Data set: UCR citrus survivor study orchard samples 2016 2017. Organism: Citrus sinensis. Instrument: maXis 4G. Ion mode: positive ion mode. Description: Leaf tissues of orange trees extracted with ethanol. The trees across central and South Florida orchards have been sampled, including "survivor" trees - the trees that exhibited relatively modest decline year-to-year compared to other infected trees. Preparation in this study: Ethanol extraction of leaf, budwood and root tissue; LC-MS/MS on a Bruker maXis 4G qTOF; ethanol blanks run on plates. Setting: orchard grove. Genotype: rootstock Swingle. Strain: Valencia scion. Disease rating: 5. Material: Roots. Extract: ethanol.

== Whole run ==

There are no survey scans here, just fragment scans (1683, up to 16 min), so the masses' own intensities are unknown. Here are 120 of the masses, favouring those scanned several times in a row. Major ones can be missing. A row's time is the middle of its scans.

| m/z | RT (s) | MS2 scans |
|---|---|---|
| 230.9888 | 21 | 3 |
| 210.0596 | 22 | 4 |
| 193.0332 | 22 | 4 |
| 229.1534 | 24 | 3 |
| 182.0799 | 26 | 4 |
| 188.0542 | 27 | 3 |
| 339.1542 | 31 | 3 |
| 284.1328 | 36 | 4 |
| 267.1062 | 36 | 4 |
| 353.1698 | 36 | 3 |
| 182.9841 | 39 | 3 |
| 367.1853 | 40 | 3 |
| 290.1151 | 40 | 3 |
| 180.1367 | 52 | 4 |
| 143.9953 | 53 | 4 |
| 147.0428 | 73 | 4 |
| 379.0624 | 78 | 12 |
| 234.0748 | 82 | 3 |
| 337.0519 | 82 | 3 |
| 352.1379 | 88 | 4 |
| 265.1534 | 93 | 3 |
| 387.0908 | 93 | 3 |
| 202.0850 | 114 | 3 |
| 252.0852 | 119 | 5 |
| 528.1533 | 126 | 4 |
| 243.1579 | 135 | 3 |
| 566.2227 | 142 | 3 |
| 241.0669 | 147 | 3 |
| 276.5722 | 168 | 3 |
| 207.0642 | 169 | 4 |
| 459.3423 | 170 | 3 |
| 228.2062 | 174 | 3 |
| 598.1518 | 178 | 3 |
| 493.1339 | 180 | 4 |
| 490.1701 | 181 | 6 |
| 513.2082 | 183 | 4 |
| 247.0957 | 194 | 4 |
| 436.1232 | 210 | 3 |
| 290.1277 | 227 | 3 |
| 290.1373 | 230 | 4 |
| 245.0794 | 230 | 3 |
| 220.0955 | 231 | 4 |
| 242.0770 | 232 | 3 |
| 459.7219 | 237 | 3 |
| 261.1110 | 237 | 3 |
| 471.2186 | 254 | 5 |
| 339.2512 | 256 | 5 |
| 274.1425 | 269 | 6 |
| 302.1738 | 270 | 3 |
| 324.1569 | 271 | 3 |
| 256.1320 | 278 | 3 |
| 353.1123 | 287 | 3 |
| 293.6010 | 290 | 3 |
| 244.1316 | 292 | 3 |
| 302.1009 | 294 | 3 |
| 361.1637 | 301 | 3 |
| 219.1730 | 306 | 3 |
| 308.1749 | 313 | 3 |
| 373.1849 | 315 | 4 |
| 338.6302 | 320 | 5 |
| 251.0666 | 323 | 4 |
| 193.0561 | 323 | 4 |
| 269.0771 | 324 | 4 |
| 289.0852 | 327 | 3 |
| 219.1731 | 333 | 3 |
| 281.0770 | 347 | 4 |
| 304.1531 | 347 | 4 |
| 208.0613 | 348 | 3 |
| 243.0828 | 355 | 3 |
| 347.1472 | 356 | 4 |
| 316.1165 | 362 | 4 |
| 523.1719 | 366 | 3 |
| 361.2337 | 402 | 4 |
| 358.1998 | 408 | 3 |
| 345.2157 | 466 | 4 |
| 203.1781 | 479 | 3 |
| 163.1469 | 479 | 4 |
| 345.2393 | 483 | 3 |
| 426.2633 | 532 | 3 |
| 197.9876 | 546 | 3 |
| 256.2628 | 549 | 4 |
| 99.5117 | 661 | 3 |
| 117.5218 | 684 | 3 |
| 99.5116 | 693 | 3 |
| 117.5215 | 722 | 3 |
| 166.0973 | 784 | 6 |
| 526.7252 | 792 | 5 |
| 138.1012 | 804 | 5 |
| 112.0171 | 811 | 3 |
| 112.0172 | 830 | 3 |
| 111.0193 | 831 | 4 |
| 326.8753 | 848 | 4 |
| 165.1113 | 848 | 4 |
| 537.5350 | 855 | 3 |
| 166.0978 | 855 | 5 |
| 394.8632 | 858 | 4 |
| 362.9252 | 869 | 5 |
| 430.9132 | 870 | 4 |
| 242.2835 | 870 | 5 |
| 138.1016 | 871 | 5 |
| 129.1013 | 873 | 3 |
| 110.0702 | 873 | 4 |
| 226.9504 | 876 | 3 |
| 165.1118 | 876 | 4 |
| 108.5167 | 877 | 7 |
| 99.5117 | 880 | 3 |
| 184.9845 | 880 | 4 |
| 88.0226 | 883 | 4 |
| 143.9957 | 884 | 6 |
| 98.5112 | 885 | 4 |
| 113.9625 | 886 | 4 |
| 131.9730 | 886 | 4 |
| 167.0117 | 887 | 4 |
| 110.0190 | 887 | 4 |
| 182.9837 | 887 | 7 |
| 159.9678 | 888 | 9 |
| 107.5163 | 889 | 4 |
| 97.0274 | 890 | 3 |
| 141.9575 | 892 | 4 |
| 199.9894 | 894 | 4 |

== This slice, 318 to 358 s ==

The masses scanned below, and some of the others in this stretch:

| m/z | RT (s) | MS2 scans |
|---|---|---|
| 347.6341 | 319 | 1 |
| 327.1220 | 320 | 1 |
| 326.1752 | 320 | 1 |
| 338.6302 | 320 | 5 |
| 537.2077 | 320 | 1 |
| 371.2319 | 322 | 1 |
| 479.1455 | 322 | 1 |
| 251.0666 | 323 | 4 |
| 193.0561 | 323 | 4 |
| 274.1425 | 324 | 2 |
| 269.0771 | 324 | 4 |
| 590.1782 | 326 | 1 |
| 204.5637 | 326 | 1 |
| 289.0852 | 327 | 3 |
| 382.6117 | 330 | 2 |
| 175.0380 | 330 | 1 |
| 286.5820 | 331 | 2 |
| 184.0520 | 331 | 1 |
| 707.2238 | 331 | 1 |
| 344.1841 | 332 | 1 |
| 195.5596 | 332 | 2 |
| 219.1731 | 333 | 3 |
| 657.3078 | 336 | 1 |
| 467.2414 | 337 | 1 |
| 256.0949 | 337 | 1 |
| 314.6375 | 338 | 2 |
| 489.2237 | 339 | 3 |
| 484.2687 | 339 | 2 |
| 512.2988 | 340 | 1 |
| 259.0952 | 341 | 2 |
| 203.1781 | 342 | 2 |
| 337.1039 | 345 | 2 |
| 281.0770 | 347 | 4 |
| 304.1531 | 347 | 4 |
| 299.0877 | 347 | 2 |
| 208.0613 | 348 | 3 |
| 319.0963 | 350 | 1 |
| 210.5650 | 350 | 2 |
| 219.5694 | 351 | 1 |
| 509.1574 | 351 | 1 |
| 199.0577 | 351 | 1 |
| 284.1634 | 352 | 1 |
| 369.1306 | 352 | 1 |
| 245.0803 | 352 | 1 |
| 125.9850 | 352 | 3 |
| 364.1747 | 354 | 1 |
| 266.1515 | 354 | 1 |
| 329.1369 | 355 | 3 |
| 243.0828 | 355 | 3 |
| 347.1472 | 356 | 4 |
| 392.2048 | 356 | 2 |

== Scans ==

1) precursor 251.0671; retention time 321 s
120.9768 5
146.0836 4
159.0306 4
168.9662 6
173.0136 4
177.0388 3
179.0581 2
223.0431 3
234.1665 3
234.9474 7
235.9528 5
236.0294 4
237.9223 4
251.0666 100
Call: Ion formula probably C14H12NaO3+. A better scan would help confirm this.

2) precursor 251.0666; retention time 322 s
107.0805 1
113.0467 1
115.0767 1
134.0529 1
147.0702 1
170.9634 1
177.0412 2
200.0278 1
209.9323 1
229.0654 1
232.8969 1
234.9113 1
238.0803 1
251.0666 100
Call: Ion formula probably C14H12NaO3+. A better scan would help confirm this.

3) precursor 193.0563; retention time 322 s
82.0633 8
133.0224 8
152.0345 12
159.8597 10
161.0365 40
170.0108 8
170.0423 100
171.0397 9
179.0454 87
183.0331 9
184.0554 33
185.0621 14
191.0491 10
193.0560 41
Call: Probably not a sample metabolite as such: calcium adduct ion, CaC6H17O2S+. Confidence 0.65.

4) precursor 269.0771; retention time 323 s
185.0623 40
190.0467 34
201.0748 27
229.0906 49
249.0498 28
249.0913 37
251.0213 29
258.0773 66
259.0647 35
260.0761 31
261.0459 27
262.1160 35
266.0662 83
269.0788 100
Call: Ion formula probably C14H14NaO4+. A better scan would help confirm this. Some main peaks are unassigned, so the spectrum may be mixed.

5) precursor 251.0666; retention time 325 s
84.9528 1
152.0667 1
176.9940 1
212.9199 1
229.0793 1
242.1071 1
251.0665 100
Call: Ion formula probably C14H12NaO3+. A better scan would help confirm this.

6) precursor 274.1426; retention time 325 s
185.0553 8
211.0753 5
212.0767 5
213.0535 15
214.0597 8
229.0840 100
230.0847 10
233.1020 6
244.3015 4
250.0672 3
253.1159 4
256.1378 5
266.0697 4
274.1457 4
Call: Ion formula probably C16H20NO3+. A better scan would help confirm this. Confidence 0.80.
Annotated peaks: 229.0840: C14H13O3+ (C2H7N lost); 211.0753: C14H11O2+

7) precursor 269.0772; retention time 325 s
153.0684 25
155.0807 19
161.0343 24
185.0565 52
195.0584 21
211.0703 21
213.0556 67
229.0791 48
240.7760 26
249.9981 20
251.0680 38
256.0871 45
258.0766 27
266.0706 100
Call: Ion formula probably C14H14NaO4+. A better scan would help confirm this. Some main peaks are unassigned, so the spectrum may be mixed.

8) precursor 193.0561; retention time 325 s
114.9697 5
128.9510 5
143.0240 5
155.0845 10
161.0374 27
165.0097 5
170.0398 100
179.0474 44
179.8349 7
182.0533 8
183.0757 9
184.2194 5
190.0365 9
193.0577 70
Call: Probably not a sample metabolite as such: calcium adduct ion, CaC6H17O2S+. Confidence 0.65.

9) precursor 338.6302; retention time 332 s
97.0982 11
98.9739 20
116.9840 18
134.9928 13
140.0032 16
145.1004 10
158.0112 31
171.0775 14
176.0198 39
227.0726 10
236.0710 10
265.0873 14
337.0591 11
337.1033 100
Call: No confident match or formula.

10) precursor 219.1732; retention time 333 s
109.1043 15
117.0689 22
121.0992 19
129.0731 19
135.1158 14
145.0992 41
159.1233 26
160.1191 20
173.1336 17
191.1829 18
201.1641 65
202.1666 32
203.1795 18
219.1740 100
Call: Ion formula C15H23O+; adduct and structure open.

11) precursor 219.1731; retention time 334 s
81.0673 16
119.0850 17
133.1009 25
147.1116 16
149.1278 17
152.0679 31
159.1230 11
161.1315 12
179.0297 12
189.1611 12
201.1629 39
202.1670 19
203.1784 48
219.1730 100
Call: Ion formula C15H23O+; adduct and structure open.

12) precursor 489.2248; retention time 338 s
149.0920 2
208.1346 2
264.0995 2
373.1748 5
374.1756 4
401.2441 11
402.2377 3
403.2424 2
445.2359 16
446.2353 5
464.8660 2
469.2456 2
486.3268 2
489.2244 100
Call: Ion formula probably C28H34NaO6+.

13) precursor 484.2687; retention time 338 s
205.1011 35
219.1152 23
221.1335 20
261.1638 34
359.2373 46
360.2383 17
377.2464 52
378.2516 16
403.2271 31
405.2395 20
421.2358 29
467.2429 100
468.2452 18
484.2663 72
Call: Likely formula C28H34O6 ([M+NH4]+, ion C28H38NO6+). Confidence 0.83.
Annotated peaks: 484.2663: C28H38NO6+ precursor; 467.2429: C28H35O6+ (NH3 lost); 421.2358: C27H33O4+ (CH5NO2 lost); 405.2395: C27H33O3+ (CH5NO3 lost); 403.2271: C27H31O3+; 377.2464: C26H33O2+ (C2H5NO4 lost); 261.1638: C20H21+; 219.1152: C17H15+; 205.1011: C16H13+

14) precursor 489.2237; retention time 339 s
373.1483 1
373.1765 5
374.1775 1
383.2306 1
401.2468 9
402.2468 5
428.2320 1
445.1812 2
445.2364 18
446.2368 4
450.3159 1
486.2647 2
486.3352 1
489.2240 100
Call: Appears at about the same time as scan 13, and the two masses fit one molecule, C28H34O6, as [M+NH4]+ there and [M+Na]+ here. The ion is then C28H34NaO6+.

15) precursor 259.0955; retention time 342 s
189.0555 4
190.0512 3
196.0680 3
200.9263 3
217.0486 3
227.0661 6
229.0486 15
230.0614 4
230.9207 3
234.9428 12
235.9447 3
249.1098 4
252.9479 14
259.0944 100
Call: Ion formula probably C15H15O4+.

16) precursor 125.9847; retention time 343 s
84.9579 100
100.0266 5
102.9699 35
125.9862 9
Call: Likely inorganic or metal-containing ion. A better scan would help confirm this. Confidence 0.67.

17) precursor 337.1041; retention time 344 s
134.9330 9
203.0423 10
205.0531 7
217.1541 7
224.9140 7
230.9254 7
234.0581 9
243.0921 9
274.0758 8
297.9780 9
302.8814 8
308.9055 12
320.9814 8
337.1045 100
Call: Ion formula probably C18H18NaO5+. Another ion of the same compound would help confirm this.

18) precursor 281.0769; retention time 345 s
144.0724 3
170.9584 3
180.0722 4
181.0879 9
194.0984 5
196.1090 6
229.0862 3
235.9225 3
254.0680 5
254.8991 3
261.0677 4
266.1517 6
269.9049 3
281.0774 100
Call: Ion formula probably C15H14NaO4+. A better scan would help confirm this.

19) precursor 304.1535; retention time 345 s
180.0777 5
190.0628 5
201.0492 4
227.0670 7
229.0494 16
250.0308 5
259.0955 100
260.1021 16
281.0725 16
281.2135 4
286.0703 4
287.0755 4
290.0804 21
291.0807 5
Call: Ion formula probably C17H22NO4+. Confidence 0.73.
Annotated peaks: 259.0955: C15H15O4+ (C2H7N lost); 227.0670: C14H11O3+; 190.0628: C14H8N+

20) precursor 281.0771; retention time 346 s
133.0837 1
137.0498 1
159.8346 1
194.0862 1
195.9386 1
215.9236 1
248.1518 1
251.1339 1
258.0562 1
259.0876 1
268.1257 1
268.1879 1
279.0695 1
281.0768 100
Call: Ion formula probably C15H14NaO4+. A better scan would help confirm this.

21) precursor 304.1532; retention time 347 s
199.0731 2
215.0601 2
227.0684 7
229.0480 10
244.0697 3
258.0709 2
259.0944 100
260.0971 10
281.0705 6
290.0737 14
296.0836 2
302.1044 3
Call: Ion formula probably C17H22NO4+. Confidence 0.73.
Annotated peaks: 259.0944: C15H15O4+ (C2H7N lost); 227.0684: C14H11O3+

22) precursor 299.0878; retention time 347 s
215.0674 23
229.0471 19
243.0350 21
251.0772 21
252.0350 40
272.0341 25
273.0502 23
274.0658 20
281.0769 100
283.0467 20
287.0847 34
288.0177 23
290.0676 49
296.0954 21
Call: Ion formula probably C15H16NaO5+. A better scan would help confirm this. Some main peaks are unassigned, so the spectrum may be mixed.

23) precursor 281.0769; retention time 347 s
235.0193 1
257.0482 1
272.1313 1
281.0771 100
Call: Ion formula probably C15H14NaO4+. A better scan would help confirm this.

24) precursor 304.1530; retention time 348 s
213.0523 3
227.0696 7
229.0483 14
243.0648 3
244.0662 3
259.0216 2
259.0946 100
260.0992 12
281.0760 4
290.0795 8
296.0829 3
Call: Ion formula probably C17H22NO4+. Confidence 0.73.
Annotated peaks: 259.0946: C15H15O4+ (C2H7N lost); 227.0696: C14H11O3+

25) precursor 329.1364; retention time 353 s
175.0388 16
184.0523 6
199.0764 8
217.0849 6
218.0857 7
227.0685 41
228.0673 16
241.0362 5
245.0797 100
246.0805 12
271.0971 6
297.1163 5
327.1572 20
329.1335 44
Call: Likely formula C19H20O5 ([M+H]+, ion C19H21O5+). A better scan would help confirm this. Confidence 0.78.
Annotated peaks: 329.1335: C19H21O5+ precursor; 245.0797: C14H13O4+ (C5H8O lost); 227.0685: C14H11O3+ (C5H10O2 lost); 217.0849: C13H13O3+ (C6H8O2 lost); 175.0388: C10H7O3+ (C9H14O2 lost)

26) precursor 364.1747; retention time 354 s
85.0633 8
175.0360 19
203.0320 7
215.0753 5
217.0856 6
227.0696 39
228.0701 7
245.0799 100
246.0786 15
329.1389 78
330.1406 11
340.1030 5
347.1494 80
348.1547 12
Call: [M+NH4]+ of C19H22O6; a weak lead is CC(C)CC(=O)OC1C(O)c2c(ccc3ccc(=O)oc23)OC1(C)C or something close to it.

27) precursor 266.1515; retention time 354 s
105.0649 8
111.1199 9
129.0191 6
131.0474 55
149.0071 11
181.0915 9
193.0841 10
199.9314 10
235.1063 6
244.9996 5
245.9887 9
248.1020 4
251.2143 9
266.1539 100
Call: Ion formula C18H20NO+; adduct and structure open. A better scan would help confirm this.

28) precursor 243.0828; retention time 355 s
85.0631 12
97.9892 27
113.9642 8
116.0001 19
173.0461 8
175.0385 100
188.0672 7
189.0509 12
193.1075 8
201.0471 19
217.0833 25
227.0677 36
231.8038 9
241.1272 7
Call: Neutral losses: 3 H2O to 189.0509.

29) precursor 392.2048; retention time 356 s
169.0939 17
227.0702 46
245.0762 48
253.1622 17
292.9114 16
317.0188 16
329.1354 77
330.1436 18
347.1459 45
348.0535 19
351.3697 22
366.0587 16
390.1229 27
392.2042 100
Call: Ion formula probably C21H30NO6+. A better scan would help confirm this. Some main peaks are unassigned, so the spectrum may be mixed.

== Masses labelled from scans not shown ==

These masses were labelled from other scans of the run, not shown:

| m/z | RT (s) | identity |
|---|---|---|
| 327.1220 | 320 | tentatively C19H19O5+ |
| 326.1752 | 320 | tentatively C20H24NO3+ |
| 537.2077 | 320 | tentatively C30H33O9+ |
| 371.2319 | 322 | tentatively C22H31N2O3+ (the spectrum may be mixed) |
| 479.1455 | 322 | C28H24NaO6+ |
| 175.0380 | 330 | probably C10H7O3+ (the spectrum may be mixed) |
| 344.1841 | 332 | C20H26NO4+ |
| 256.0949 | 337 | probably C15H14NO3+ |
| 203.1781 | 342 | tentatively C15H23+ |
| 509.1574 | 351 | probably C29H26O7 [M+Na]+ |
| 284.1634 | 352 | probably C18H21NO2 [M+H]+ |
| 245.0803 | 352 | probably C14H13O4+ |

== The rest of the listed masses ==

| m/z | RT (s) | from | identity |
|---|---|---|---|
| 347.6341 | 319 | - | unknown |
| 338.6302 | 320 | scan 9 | unknown |
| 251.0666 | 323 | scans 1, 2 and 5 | tentatively C14H12NaO3+ |
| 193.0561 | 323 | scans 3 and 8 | probably a calcium adduct ion |
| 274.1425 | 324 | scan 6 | tentatively C16H20NO3+ |
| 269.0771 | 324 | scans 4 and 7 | tentatively C14H14NaO4+ (the spectrum may be mixed) |
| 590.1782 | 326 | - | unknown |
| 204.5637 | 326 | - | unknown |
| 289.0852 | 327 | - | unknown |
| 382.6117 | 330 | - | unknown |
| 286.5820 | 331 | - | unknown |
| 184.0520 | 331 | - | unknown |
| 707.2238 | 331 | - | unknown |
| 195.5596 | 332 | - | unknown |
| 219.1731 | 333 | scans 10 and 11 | probably C15H23O+ |
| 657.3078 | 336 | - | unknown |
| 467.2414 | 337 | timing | probably [M+H]+ of the molecule that gives 484.2687 (C28H34O6) |
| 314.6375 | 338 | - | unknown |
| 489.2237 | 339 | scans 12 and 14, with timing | probably [M+Na]+ of the molecule that gives 484.2687 (C28H34O6) |
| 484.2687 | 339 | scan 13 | probably C28H34O6 [M+NH4]+ |
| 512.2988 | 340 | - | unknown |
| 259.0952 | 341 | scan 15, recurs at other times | tentatively C15H15O4+ (perhaps background, or a peak's tail) |
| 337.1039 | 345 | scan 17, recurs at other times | tentatively C18H18NaO5+ (perhaps background, or a peak's tail) |
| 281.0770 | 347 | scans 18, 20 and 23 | tentatively C15H14NaO4+ |
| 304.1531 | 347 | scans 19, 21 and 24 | tentatively C17H22NO4+ |
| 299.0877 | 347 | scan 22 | tentatively C15H16NaO5+ (the spectrum may be mixed) |
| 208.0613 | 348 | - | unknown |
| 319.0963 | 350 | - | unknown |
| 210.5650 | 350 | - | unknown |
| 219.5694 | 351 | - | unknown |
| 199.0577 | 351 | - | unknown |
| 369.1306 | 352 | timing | probably [M+Na]+ of the molecule that gives 364.1747 (C19H22O6) |
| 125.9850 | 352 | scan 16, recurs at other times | probably an inorganic or metal-containing ion (perhaps background, or a peak's tail) |
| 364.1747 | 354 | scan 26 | tentatively CC(C)CC(=O)OC1C(O)c2c(ccc3ccc(=O)oc23)OC1(C)C or an isomer, C19H22O6 [M+NH4]+ |
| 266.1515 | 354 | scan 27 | probably C18H20NO+ |
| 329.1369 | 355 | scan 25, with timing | probably [M+H-H2O]+ of the molecule that gives 364.1747 (C19H22O6) |
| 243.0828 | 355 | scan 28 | unknown |
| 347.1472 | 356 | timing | probably [M+H]+ of the molecule that gives 364.1747 (C19H22O6) |
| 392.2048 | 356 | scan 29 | tentatively C21H30NO6+ (the spectrum may be mixed) |

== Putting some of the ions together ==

- At 339 s, 3 masses probably come from one molecule, C28H34O6: 484.2687 [M+NH4]+, 467.2414 [M+H]+ and 489.2237 [M+Na]+.
- At 354 s, 4 masses probably come from one molecule, tentatively CC(C)CC(=O)OC1C(O)c2c(ccc3ccc(=O)oc23)OC1(C)C or an isomer (C19H22O6): 364.1747 [M+NH4]+, 347.1472 [M+H]+, 369.1306 [M+Na]+ and 329.1369 [M+H-H2O]+.